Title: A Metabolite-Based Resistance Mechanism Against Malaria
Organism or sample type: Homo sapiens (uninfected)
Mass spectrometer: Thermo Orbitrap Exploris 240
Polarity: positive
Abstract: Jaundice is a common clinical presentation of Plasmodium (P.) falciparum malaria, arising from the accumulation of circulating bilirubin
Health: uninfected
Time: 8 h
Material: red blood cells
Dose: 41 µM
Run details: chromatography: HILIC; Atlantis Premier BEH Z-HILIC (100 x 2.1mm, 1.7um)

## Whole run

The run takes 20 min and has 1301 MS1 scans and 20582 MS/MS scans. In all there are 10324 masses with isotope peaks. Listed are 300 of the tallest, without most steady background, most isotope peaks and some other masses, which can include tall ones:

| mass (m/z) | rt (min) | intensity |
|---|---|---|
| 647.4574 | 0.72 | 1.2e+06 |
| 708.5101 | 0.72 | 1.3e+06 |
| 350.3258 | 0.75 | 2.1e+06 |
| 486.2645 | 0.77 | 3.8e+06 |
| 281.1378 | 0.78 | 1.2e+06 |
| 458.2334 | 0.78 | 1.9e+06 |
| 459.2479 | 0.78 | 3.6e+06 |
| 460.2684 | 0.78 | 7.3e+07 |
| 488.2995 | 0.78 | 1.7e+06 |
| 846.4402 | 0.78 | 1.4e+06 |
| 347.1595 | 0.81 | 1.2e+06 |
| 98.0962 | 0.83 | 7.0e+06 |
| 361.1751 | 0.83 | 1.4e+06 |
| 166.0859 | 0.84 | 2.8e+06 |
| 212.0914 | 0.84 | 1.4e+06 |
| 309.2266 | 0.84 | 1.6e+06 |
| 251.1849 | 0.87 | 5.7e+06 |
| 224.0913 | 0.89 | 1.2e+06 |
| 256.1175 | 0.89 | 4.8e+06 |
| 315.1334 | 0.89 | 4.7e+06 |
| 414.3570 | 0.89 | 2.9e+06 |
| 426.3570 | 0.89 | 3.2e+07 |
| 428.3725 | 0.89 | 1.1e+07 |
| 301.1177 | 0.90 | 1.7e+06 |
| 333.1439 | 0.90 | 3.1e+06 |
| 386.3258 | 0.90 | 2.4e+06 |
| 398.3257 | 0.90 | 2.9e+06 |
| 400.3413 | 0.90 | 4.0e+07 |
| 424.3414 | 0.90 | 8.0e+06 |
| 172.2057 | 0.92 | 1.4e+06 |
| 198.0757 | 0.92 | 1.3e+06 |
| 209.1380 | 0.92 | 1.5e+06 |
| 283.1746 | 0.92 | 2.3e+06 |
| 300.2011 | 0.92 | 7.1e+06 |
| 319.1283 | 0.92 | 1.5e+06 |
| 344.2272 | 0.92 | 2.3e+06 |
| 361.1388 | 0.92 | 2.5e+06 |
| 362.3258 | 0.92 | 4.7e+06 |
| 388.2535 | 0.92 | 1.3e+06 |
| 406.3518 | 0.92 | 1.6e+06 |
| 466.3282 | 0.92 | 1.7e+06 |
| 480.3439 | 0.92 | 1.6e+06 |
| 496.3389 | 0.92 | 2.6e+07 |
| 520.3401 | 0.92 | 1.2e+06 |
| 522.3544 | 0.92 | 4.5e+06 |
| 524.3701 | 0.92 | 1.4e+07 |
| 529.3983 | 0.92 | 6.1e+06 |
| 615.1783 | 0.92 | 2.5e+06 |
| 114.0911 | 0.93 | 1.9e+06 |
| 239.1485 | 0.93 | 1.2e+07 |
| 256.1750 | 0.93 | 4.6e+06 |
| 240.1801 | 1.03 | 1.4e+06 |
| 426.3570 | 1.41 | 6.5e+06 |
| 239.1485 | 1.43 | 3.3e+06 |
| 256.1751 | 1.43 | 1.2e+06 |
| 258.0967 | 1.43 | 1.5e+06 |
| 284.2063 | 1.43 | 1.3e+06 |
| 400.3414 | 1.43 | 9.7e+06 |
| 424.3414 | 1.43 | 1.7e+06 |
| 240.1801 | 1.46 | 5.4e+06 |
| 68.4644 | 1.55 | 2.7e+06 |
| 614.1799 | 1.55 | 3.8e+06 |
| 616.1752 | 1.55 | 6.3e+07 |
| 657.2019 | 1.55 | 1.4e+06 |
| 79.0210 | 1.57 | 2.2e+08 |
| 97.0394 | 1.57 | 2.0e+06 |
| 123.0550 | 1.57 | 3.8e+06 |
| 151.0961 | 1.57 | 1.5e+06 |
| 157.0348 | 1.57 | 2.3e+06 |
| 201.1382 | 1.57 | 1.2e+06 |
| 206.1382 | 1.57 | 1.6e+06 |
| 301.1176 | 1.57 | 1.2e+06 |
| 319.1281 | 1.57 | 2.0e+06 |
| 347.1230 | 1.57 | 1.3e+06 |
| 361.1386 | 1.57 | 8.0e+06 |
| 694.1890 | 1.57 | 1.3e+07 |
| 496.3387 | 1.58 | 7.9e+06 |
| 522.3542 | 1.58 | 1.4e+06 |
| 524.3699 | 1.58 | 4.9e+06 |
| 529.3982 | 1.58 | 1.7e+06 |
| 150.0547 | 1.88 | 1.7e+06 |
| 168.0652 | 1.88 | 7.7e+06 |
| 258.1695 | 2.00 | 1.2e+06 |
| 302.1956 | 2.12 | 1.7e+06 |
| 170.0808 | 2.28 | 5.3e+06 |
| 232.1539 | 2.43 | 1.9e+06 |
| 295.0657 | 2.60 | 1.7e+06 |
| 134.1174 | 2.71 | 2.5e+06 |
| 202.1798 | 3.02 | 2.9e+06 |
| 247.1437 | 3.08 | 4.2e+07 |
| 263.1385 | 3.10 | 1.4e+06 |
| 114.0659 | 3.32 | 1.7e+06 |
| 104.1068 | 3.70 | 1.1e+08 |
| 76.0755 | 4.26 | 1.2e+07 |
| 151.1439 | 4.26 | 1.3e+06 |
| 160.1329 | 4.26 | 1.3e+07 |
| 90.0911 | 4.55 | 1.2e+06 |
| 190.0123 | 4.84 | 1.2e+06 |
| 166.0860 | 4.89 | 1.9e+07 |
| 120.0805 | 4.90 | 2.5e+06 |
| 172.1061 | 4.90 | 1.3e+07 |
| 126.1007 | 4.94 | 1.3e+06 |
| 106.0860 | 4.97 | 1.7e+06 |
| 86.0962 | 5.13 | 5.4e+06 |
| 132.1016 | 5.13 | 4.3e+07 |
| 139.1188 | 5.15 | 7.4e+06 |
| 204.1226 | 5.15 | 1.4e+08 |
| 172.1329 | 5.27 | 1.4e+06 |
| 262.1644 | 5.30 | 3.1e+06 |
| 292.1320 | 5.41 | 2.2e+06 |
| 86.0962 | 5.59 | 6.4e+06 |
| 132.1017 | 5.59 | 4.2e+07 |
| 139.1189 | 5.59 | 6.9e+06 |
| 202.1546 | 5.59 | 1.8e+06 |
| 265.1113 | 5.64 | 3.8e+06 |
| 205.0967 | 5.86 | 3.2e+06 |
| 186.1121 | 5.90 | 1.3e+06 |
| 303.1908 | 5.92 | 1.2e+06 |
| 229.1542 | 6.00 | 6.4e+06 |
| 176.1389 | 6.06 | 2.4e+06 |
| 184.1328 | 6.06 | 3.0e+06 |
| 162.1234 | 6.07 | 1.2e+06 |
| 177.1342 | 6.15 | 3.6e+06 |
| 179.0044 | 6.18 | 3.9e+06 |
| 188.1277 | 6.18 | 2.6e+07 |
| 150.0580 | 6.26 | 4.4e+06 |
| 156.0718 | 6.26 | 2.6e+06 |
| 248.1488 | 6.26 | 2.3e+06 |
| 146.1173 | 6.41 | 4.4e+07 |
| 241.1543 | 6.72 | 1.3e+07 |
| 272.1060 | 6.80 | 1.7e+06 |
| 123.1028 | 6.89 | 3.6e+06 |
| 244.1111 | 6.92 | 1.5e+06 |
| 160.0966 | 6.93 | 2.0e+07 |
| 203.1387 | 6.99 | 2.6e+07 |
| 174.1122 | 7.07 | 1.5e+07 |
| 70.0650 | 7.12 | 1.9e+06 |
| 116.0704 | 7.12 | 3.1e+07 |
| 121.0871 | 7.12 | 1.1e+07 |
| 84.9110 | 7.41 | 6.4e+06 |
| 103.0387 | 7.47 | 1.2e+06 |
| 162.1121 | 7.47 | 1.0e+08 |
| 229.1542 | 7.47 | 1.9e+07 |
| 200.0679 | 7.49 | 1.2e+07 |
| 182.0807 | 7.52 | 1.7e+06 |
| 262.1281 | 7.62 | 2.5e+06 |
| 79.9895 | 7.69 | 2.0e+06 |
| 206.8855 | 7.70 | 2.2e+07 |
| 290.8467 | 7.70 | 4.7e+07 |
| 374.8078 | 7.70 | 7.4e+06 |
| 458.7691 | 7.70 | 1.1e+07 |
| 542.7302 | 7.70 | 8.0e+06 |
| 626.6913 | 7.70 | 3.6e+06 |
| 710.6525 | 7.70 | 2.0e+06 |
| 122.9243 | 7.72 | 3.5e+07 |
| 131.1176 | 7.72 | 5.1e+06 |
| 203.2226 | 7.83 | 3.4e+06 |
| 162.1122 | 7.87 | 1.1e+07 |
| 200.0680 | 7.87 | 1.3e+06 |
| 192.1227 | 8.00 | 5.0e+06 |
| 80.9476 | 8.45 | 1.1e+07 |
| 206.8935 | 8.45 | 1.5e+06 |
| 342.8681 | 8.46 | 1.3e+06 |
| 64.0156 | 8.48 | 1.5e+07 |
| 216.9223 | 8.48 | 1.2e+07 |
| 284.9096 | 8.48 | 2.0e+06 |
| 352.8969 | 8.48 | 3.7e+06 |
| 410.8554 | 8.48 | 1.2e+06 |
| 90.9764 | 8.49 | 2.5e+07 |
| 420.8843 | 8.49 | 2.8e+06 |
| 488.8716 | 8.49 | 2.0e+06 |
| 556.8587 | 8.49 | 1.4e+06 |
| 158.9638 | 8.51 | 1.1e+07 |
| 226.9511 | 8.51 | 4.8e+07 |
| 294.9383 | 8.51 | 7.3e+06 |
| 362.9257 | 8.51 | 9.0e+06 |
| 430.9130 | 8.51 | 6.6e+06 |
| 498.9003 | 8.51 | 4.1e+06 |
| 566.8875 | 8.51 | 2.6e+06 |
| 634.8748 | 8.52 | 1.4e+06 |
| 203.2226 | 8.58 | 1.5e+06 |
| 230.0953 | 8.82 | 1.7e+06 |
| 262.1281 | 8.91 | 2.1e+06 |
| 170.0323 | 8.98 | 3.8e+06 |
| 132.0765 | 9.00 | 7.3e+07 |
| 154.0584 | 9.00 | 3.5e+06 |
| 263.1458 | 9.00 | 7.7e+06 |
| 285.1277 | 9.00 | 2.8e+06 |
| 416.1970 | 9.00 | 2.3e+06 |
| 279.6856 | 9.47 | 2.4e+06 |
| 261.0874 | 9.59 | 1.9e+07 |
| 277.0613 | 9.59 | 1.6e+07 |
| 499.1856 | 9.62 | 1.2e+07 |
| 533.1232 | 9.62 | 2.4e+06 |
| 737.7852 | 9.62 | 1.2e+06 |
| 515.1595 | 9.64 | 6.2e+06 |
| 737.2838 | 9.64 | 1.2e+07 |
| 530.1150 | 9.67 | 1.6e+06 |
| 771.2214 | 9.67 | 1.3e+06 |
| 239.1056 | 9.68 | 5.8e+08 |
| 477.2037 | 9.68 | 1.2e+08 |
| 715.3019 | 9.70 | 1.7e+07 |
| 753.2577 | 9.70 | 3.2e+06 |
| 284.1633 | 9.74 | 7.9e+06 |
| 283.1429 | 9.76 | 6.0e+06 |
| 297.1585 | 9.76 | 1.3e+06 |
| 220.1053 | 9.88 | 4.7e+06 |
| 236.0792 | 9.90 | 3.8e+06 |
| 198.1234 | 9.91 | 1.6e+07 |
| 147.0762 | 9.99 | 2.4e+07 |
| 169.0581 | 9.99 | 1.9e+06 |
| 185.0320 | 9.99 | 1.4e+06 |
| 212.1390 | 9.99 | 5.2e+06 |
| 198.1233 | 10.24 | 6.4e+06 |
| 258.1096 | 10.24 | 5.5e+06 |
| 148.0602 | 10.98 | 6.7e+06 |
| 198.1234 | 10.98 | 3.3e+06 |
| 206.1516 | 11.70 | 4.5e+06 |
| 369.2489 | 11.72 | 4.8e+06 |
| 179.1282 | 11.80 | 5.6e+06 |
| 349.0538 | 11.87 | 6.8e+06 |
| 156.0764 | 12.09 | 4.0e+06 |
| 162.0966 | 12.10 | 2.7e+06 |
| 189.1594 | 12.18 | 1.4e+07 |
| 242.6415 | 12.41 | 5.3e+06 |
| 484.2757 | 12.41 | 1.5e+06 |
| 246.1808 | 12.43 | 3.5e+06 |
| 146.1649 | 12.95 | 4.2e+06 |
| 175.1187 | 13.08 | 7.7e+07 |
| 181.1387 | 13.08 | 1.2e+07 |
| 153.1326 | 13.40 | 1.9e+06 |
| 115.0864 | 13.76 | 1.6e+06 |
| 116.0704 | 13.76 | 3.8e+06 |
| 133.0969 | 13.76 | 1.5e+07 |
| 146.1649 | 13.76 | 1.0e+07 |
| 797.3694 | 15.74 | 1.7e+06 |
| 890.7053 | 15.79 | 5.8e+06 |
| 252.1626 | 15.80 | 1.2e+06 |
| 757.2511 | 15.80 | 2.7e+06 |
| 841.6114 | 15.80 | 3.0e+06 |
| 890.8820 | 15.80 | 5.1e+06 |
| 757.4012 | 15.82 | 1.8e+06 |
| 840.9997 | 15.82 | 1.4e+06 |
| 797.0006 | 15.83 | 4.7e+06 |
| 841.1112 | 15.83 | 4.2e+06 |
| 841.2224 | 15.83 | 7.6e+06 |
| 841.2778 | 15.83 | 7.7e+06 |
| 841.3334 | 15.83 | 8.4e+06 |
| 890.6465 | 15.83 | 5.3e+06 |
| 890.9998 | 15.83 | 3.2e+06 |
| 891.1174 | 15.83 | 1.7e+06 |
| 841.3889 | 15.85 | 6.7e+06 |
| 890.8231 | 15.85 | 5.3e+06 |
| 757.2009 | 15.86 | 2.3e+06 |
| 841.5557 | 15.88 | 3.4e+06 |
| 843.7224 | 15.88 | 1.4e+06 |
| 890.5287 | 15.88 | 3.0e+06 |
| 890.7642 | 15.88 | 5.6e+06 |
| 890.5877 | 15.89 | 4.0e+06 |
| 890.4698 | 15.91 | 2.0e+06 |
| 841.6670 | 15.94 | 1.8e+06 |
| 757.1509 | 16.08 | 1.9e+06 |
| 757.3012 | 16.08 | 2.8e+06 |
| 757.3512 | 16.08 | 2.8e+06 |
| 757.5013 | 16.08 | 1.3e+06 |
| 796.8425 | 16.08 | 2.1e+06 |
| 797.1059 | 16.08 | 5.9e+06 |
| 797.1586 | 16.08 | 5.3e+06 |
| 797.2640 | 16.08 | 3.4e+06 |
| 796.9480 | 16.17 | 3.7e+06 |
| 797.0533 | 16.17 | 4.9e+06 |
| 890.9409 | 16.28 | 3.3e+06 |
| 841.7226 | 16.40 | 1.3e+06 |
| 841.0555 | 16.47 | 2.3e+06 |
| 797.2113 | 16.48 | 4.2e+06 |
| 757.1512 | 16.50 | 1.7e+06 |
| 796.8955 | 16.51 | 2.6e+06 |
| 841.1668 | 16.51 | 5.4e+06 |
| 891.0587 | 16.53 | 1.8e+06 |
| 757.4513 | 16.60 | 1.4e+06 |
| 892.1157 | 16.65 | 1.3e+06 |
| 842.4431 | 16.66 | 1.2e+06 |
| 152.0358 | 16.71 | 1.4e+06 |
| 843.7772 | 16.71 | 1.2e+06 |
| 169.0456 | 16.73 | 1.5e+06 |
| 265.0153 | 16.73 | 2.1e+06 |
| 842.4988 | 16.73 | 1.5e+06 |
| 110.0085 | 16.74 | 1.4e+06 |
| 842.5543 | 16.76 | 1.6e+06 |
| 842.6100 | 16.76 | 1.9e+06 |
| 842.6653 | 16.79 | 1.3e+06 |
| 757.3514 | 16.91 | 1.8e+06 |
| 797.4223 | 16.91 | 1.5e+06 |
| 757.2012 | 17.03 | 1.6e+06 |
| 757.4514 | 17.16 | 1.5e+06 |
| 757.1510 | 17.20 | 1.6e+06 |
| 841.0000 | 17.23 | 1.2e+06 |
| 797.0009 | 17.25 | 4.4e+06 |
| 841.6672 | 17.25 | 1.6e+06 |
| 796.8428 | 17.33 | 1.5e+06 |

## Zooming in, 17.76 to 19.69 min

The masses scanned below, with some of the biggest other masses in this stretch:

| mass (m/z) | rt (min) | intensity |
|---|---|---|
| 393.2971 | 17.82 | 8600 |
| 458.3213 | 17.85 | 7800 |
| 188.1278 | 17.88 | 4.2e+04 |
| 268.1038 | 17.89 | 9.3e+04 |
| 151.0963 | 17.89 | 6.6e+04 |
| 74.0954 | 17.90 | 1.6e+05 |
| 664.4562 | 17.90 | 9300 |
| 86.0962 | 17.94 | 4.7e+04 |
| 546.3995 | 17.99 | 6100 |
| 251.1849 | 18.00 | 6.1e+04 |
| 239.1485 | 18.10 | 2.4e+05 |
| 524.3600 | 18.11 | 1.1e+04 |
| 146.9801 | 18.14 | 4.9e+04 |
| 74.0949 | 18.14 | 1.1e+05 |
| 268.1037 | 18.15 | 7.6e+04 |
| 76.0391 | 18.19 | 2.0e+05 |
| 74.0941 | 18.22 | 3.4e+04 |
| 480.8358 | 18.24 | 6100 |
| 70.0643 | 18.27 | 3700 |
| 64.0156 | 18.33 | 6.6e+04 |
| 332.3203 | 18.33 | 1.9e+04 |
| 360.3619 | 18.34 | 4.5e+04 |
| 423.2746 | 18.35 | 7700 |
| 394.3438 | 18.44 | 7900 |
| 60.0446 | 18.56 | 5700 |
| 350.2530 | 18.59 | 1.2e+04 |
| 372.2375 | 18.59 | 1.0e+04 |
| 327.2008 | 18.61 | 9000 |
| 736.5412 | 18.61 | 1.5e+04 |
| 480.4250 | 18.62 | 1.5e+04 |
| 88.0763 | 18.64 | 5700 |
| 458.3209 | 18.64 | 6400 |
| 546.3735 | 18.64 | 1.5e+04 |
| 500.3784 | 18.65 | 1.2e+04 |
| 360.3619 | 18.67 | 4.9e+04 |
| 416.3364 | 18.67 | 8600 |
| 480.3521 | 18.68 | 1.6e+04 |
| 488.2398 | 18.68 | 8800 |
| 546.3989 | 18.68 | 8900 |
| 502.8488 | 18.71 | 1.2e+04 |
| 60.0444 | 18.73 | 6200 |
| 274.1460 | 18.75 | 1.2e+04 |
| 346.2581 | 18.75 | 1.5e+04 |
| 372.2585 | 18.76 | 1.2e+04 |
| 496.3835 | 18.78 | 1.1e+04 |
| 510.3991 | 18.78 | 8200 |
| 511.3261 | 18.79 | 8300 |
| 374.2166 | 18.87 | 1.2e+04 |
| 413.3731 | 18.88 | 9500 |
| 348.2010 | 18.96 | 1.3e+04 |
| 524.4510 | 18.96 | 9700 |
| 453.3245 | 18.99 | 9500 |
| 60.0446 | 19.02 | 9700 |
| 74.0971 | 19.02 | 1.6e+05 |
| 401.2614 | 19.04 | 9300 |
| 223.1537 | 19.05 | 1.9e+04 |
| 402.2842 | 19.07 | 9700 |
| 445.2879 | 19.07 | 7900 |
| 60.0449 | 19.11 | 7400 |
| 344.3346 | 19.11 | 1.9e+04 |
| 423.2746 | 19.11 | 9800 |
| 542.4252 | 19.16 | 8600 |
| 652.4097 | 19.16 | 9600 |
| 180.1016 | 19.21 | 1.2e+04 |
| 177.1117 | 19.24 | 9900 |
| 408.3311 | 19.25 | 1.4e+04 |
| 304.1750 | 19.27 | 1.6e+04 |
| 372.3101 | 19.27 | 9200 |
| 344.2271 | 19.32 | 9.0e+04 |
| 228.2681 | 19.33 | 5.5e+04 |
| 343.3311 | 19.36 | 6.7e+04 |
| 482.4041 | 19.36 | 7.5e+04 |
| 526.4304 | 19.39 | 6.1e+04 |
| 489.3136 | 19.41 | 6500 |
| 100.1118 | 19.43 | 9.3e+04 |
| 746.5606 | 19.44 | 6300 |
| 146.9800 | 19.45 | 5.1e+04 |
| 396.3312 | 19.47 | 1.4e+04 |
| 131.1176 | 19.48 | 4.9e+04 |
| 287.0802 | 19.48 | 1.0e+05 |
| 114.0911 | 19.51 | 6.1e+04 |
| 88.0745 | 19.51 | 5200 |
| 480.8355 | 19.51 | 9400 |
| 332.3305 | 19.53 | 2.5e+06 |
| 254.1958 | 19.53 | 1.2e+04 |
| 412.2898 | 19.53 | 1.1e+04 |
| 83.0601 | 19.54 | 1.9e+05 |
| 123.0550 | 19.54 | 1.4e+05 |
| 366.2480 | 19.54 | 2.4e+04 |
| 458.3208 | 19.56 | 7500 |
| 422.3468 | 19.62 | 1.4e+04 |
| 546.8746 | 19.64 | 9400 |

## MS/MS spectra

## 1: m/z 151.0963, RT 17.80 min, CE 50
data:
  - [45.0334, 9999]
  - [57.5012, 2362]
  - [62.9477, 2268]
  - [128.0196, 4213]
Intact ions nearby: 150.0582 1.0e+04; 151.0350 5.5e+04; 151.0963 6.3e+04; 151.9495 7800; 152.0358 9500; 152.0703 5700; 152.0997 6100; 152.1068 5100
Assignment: Ion C6H15O4+, likely [M+H]+ of C6H14O4; structure open.
Structure candidates for C6H14O4 [M+H]+, most likely first:
  Triethylene glycol, OCCOCCOCCO 35%
  2,4-dimethoxybutane-1,3-diol, COCC(O)C(CO)OC 4%
  something else 61%

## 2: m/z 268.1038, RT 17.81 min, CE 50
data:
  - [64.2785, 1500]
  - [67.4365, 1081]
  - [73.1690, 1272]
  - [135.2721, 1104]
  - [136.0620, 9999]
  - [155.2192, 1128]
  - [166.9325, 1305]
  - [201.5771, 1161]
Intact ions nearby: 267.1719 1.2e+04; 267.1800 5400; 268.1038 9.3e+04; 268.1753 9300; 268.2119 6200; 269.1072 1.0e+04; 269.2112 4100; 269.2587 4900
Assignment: Ion formula C10H14N5O4+; adduct and structure open. This scan alone may not settle the call.
Structure candidates for C10H13N5O4 [M+H]+, most likely first:
  2-(hydroxymethyl)-5-(2-imino-1H-purin-9-yl)oxolane-3,4-diol, N=c1nc2c(c[nH]1)ncn2C1OC(CO)C(O)C1O 12%
  Adenosine, Nc1ncnc2c1ncn2C1OC(CO)C(O)C1O 4%
  2-(6-aminopurin-9-yl)oxane-3,4,5-triol, Nc1ncnc2c1ncn2C1OCC(O)C(O)C1O 4%
  something else 80%

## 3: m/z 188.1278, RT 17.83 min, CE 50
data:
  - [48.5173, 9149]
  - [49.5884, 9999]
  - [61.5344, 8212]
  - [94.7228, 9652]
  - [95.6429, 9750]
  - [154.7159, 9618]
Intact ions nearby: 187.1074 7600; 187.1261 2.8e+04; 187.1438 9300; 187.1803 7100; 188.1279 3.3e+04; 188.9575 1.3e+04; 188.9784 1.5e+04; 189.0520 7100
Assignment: Ion formula probably C9H18NO3+. This scan alone may not settle the call. Some main peaks are unassigned, so the spectrum may be mixed.

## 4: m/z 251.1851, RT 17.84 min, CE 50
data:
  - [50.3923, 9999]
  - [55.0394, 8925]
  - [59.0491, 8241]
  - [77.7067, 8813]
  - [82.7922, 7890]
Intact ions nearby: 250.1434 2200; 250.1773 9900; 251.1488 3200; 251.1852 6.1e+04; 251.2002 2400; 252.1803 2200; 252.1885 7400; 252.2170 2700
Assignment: Ion formula C12H27O5+; adduct and structure open. This scan alone may not settle the call. Some main peaks are unassigned, so the spectrum may be mixed.

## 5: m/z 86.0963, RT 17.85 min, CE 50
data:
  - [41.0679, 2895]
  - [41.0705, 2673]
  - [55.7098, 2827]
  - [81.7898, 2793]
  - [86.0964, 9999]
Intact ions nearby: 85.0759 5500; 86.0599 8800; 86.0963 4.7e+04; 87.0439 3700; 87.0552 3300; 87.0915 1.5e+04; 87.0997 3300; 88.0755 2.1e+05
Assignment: Ion formula C5H12N+; adduct and structure open. This scan alone may not settle the call. Some main peaks are unassigned, so the spectrum may be mixed.

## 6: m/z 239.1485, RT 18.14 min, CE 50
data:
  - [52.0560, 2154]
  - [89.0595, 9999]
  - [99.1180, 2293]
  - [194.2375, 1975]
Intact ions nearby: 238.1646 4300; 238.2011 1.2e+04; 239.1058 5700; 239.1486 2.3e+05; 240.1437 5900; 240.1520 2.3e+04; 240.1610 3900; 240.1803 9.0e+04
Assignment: Tentatively pentaethylene glycol, OCCOCCOCCOCCOCCO (C10H22O6, [M+H]+).
Structure candidates for C10H22O6 [M+H]+, most likely first:
  pentaethylene glycol, OCCOCCOCCOCCOCCO 52%
  something else 48%

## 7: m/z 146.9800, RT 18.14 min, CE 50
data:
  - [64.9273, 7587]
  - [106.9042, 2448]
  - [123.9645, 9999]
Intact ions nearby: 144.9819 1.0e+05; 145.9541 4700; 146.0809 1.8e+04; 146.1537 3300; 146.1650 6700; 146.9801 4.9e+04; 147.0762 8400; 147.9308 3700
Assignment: Likely inorganic or metal-containing ion. This scan alone may not settle the call.

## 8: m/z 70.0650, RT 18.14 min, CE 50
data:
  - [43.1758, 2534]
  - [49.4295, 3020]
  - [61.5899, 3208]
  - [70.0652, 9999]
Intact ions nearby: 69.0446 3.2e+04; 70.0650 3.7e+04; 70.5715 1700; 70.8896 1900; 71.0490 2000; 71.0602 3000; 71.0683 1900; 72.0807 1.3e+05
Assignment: Ion formula C4H8N+; adduct and structure open. May be an in-source fragment.

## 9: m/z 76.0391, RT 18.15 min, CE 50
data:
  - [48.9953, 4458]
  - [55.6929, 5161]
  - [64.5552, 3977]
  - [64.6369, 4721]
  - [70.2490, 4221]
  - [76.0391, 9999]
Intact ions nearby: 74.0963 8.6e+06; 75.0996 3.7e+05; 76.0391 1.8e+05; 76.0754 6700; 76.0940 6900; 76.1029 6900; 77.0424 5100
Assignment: Ion formula probably C2H6NO2+. This scan alone may not settle the call. Some main peaks are unassigned, so the spectrum may be mixed.

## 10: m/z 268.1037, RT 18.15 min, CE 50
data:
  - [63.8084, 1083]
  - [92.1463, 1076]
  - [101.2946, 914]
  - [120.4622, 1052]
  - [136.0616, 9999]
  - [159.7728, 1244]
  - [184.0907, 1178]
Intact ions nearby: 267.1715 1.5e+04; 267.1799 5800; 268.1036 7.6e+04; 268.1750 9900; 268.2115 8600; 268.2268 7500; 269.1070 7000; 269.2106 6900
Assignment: Ion formula C10H14N5O4+; adduct and structure open. This scan alone may not settle the call.
Structure candidates for C10H13N5O4 [M+H]+, most likely first:
  2-(hydroxymethyl)-5-(2-imino-1H-purin-9-yl)oxolane-3,4-diol, N=c1nc2c(c[nH]1)ncn2C1OC(CO)C(O)C1O 13%
  2-(6-aminopurin-9-yl)oxane-3,4,5-triol, Nc1ncnc2c1ncn2C1OCC(O)C(O)C1O 5%
  Adenosine, Nc1ncnc2c1ncn2C1OC(CO)C(O)C1O 4%
  something else 78%

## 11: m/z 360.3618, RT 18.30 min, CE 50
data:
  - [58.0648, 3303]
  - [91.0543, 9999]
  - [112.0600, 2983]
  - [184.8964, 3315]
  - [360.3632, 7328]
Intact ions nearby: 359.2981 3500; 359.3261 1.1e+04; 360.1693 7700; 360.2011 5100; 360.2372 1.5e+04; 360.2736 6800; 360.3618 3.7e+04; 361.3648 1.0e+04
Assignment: Fragments: 91.0543 C7H7+, 58.0648 C3H8N+. Ion formula C25H46N+; adduct and structure open. Class: Benzene and substituted derivatives.

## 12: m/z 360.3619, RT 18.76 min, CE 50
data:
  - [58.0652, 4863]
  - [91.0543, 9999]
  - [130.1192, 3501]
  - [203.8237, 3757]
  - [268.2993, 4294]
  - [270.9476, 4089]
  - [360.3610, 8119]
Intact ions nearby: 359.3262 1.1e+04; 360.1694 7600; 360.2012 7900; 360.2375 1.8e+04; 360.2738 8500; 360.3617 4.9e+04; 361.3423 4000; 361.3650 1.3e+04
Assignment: Fragments: 268.2993 C18H38N+, 91.0543 C7H7+, 58.0652 C3H8N+. Cetalkonium, CCCCCCCCCCCCCCCC[N+](C)(C)Cc1ccccc1 or a close isomer (C25H46N, [M]+).
Structure candidates for C25H46N [M]+, most likely first:
  Cetalkonium, CCCCCCCCCCCCCCCC[N+](C)(C)Cc1ccccc1 46%
  something else 54%

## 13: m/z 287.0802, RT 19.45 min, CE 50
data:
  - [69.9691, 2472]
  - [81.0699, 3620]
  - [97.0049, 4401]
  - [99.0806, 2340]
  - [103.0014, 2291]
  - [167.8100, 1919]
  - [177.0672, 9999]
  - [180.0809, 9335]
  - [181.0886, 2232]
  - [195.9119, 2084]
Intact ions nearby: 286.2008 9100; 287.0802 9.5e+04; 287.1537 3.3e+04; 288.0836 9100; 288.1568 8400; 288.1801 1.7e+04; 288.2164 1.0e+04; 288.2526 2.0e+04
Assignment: Ion C9H21O6P2+, likely [M+H]+ of C9H20O6P2; structure open. This scan alone may not settle the call.
Structure candidates for C9H20O6P2 [M+H]+, most likely first:
  CCC1(COP(C)(=O)OC)COP(C)(=O)OC1 34%
  something else 66%

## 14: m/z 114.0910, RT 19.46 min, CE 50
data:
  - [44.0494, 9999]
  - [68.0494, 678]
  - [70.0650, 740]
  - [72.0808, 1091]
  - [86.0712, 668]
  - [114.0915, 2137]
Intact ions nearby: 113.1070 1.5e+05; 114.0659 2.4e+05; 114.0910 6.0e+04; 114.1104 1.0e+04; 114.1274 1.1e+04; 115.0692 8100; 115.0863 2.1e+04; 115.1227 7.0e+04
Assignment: Assigned product ions: 72.0808 C4H10N+, 70.0650 C4H8N+, 68.0494 C4H6N+, 44.0494 C2H6N+. Ion formula C6H12NO+; adduct and structure open.

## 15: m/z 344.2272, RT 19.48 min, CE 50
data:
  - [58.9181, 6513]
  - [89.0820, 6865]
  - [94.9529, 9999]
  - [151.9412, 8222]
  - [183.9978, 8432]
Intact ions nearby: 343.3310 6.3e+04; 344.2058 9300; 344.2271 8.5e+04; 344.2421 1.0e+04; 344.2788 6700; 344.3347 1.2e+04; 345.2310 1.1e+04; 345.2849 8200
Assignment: Ion formula probably C14H34NO8+. This scan alone may not settle the call. Some main peaks are unassigned, so the spectrum may be mixed.

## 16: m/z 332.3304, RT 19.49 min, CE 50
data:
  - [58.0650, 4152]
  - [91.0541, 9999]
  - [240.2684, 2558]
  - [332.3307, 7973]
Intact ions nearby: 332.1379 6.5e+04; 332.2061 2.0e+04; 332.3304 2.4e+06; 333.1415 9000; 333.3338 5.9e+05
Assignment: Fragment formulas: 240.2684 C16H34N+, 91.0541 C7H7+, 58.0650 C3H8N+. Benzyl-dimethyl-tetradecylammonium, CCCCCCCCCCCCCC[N+](C)(C)Cc1ccccc1 or a close isomer (C23H42N, [M]+).

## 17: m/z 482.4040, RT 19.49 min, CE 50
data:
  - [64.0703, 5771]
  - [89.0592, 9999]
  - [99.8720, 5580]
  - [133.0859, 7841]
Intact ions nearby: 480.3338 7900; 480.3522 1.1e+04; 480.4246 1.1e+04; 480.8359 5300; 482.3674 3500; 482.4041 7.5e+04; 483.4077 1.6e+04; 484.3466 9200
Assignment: Ion C25H56NO7+, likely [M+NH4]+ of C25H52O7; structure open. This scan alone may not settle the call.

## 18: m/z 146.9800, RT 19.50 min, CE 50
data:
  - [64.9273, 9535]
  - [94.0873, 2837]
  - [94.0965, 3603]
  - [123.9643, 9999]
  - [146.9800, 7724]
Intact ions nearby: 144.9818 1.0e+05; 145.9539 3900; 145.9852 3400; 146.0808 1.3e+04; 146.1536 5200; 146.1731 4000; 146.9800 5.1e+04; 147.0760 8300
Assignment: Likely inorganic or metal-containing ion.

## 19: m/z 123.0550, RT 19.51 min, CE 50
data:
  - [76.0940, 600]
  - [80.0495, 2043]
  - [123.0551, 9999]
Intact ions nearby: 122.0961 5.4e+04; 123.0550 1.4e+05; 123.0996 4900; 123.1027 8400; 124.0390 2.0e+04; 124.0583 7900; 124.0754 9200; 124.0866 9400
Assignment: Ion C6H7N2O+, likely [M+H]+ of C6H6N2O; structure open. This scan alone may not settle the call.
Structure candidates for C6H6N2O [M+H]+, most likely first:
  Nicotinamide, NC(=O)c1cccnc1 39%
  Isonicotinamide, NC(=O)c1ccncc1 10%
  4H-pyrrolo[1,2-e][1,2,5]oxadiazine, C1=NOc2cccn2C1 3%
  something else 48%

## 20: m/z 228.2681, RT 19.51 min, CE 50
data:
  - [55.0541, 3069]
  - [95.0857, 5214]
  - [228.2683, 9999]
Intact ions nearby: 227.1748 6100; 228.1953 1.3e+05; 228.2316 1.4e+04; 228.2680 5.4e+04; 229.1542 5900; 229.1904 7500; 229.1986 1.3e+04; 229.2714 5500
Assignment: Ion formula probably C15H34N+. The spectrum may be mixed.

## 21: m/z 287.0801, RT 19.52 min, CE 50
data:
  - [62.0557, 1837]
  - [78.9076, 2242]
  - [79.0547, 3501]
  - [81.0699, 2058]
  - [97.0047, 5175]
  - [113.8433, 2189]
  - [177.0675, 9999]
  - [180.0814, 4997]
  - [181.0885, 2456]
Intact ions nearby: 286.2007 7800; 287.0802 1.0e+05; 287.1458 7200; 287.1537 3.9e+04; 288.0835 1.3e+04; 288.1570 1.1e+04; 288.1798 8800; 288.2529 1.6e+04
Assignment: Fragment formulas: 177.0675 C7H14O3P+, 97.0047 CH6O3P+, 81.0699 C6H9+, 79.0547 C6H7+. Ion formula probably C9H21O6P2+.
Structure candidates for C9H20O6P2 [M+H]+, most likely first:
  CCC1(COP(C)(=O)OC)COP(C)(=O)OC1 26%
  something else 74%

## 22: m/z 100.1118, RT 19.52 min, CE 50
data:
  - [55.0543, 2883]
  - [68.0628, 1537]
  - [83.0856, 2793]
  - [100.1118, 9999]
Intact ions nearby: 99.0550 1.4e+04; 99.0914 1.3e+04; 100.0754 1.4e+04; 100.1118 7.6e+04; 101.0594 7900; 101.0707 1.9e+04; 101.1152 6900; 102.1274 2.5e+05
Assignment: Peaks explained: 83.0856 C6H11+, 55.0543 C4H7+. Ion formula C6H14N+; adduct and structure open.

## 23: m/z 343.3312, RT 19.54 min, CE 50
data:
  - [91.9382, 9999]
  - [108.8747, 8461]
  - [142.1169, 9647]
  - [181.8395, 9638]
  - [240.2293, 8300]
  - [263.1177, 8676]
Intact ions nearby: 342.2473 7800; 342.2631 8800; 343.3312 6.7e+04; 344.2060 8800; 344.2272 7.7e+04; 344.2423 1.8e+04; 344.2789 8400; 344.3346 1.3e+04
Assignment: Ion formula probably C20H43N2O2+. This scan alone may not settle the call. Some main peaks are unassigned, so the spectrum may be mixed.

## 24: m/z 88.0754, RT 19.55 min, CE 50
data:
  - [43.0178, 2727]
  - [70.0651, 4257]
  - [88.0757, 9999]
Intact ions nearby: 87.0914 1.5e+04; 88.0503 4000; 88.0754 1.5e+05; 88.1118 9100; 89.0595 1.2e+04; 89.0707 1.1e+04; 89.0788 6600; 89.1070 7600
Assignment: Assigned ions: 70.0651 C4H8N+, 43.0178 C2H3O+. Ion C4H10NO+, likely [M+H]+ of C4H9NO; structure open.
Structure candidates for C4H9NO [M+H]+, most likely first:
  Dimethylacetamide, CC(=O)N(C)C 24%
  3-aminobutan-2-one, CC(=O)C(C)N 7%
  pyrrolidin-3-ol, OC1CCNC1 4%
  2-(1-Aziridinyl)ethanol, OCCN1CC1 3%
  something else 62%

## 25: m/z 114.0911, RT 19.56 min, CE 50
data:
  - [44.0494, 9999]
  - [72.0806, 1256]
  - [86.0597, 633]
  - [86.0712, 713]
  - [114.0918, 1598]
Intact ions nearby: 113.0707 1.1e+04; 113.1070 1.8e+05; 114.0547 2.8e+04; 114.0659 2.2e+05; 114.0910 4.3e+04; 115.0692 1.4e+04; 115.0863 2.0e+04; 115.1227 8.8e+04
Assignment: Assigned ions: 86.0597 C4H8NO+, 72.0806 C4H10N+, 44.0494 C2H6N+. Ion formula C6H12NO+; adduct and structure open.

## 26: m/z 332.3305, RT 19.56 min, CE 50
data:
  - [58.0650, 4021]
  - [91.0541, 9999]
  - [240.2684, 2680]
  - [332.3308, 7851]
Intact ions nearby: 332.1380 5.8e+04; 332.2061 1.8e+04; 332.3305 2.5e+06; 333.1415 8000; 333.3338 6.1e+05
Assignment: Assigned ions: 91.0541 C7H7+, 58.0650 C3H8N+. Benzyl-dimethyl-tetradecylammonium, CCCCCCCCCCCCCC[N+](C)(C)Cc1ccccc1 or a close isomer (C23H42N, [M]+).

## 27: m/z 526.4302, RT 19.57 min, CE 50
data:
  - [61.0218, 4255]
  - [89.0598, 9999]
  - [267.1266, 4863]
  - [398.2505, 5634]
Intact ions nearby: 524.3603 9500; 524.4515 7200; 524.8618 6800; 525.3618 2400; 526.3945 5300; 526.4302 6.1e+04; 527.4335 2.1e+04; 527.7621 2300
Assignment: Ion formula probably C27H60NO8+. This scan alone may not settle the call.

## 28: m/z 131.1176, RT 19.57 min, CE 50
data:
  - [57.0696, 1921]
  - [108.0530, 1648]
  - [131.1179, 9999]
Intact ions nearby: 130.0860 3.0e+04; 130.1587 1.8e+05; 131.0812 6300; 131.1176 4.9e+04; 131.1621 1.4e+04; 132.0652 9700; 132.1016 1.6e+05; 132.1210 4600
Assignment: Ion C6H15N2O+, likely [M+H]+ of C6H14N2O; structure open. This scan alone may not settle the call.

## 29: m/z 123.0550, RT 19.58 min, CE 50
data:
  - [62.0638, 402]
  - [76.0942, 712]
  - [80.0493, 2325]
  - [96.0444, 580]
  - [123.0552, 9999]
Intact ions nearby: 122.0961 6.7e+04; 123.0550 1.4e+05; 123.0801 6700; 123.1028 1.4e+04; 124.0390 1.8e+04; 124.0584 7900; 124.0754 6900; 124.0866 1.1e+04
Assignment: Assigned ions: 96.0444 C5H6NO+, 80.0493 C5H6N+. [M+H]+ of C6H6N2O; a weak lead is Isonicotinamide, NC(=O)c1ccncc1 or something close to it.

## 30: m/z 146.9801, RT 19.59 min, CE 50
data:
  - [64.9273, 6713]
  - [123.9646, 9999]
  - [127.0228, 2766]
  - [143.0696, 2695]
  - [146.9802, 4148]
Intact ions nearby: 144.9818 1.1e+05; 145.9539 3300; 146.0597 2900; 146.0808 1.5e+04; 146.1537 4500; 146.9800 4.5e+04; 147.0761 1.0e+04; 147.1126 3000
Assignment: Likely inorganic or metal-containing ion.

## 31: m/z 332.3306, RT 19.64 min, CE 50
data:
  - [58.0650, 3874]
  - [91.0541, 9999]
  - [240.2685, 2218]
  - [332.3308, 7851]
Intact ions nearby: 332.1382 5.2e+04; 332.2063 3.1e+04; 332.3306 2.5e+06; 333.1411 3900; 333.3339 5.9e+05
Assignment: Assigned ions: 240.2685 C16H34N+, 91.0541 C7H7+, 58.0650 C3H8N+. Ion formula C23H42N+; adduct and structure open.

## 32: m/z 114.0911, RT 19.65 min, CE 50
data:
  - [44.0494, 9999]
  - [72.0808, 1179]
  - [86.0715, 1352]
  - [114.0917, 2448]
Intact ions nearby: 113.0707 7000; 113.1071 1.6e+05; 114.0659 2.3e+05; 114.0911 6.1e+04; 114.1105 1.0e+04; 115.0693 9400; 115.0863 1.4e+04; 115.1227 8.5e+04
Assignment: Assigned ions: 72.0808 C4H10N+, 44.0494 C2H6N+. Ion formula C6H12NO+; adduct and structure open.

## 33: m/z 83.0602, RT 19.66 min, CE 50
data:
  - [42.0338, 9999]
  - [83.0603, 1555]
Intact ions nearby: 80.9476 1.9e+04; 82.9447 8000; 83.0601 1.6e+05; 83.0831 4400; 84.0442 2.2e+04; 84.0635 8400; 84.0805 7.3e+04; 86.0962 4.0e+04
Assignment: Ion formula C4H7N2+; adduct and structure open.

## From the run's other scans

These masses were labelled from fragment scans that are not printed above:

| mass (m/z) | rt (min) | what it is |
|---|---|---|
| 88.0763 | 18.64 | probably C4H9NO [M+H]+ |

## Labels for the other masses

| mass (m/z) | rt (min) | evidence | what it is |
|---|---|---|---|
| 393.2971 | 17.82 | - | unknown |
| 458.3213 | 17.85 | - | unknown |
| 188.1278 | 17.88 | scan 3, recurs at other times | tentatively C9H18NO3+ (the spectrum may be mixed) (perhaps background, or a peak's tail) |
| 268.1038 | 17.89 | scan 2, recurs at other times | probably C10H14N5O4+ (perhaps background, or a peak's tail) |
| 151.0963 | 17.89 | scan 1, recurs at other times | probably C6H14O4 [M+H]+ (perhaps background, or a peak's tail) |
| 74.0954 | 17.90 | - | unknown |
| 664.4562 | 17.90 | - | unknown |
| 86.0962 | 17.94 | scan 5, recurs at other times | probably C5H12N+ (the spectrum may be mixed) (perhaps background, or a peak's tail) |
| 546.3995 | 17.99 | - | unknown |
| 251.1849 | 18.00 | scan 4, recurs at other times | probably C12H27O5+ (the spectrum may be mixed) (perhaps background, or a peak's tail) |
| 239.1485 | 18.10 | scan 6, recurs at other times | tentatively pentaethylene glycol, C10H22O6 [M+H]+, usually a lab contaminant (perhaps background, or a peak's tail) |
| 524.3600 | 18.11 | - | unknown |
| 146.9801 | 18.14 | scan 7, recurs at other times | probably an inorganic or metal-containing ion (perhaps background, or a peak's tail) |
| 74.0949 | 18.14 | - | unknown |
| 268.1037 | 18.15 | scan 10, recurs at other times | probably C10H14N5O4+ (perhaps background, or a peak's tail) |
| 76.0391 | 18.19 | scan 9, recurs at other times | tentatively C2H6NO2+ (the spectrum may be mixed) (perhaps background, or a peak's tail) |
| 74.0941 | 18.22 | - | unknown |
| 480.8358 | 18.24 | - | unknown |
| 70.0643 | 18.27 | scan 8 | probably C4H8N+ |
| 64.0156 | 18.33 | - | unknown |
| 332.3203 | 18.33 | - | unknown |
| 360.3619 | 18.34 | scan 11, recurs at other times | C25H46N+ (perhaps background, or a peak's tail) |
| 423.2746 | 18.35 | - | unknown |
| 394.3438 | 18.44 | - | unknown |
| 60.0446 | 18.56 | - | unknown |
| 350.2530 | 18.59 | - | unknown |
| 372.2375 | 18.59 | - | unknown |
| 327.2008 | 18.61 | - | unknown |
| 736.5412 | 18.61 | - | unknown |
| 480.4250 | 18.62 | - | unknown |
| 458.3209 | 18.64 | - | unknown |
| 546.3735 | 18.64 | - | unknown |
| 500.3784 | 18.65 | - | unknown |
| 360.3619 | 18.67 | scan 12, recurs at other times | Cetalkonium or an isomer, C25H46N [M]+, usually a lab contaminant (perhaps background, or a peak's tail) |
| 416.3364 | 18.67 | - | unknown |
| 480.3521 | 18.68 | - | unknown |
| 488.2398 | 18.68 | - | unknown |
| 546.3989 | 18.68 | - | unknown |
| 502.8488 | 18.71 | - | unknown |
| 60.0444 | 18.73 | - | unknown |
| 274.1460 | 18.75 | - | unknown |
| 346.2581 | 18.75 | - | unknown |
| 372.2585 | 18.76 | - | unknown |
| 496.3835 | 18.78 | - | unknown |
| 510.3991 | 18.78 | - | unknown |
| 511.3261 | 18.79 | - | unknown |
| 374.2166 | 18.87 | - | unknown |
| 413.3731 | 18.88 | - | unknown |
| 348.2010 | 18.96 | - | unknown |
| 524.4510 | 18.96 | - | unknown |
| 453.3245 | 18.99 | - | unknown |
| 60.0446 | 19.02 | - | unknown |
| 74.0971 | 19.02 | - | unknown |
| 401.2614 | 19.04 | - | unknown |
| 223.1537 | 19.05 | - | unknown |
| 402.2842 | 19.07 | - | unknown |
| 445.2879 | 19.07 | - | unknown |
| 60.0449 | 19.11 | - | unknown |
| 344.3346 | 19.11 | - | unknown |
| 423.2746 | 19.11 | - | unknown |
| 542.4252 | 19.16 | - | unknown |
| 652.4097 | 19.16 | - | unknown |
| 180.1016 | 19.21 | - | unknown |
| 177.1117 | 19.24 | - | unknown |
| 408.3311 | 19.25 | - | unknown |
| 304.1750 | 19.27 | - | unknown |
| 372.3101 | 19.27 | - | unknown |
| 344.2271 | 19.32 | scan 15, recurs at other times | tentatively C14H34NO8+ (the spectrum may be mixed) (perhaps background, or a peak's tail) |
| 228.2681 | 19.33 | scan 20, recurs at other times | tentatively C15H34N+ (the spectrum may be mixed) (perhaps background, or a peak's tail) |
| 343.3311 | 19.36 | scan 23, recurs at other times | tentatively C20H43N2O2+ (the spectrum may be mixed) (perhaps background, or a peak's tail) |
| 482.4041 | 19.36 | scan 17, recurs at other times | probably C25H52O7 [M+NH4]+ (perhaps background, or a peak's tail) |
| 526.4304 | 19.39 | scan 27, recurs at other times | tentatively C27H60NO8+ (perhaps background, or a peak's tail) |
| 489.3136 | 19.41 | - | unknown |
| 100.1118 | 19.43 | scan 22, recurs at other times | C6H14N+ (perhaps background, or a peak's tail) |
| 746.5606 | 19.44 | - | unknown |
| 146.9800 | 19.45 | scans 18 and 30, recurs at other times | probably an inorganic or metal-containing ion (perhaps background, or a peak's tail) |
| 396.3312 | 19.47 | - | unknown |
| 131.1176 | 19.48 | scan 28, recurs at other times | probably C6H14N2O [M+H]+ (perhaps background, or a peak's tail) |
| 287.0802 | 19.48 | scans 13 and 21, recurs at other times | probably C9H20O6P2 [M+H]+ (perhaps background, or a peak's tail) |
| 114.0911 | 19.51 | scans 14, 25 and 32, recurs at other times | C6H12NO+ (perhaps background, or a peak's tail) |
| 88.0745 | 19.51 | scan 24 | probably C4H9NO [M+H]+ |
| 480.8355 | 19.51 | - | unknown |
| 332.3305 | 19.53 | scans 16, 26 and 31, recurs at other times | Benzyl-dimethyl-tetradecylammonium or an isomer, C23H42N [M]+, usually a lab contaminant (perhaps background, or a peak's tail) |
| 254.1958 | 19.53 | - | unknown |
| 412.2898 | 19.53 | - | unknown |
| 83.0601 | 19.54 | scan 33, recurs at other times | C4H7N2+ (perhaps background, or a peak's tail) |
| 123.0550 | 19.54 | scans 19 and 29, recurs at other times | tentatively Isonicotinamide or an isomer, C6H6N2O [M+H]+ (perhaps background, or a peak's tail) |
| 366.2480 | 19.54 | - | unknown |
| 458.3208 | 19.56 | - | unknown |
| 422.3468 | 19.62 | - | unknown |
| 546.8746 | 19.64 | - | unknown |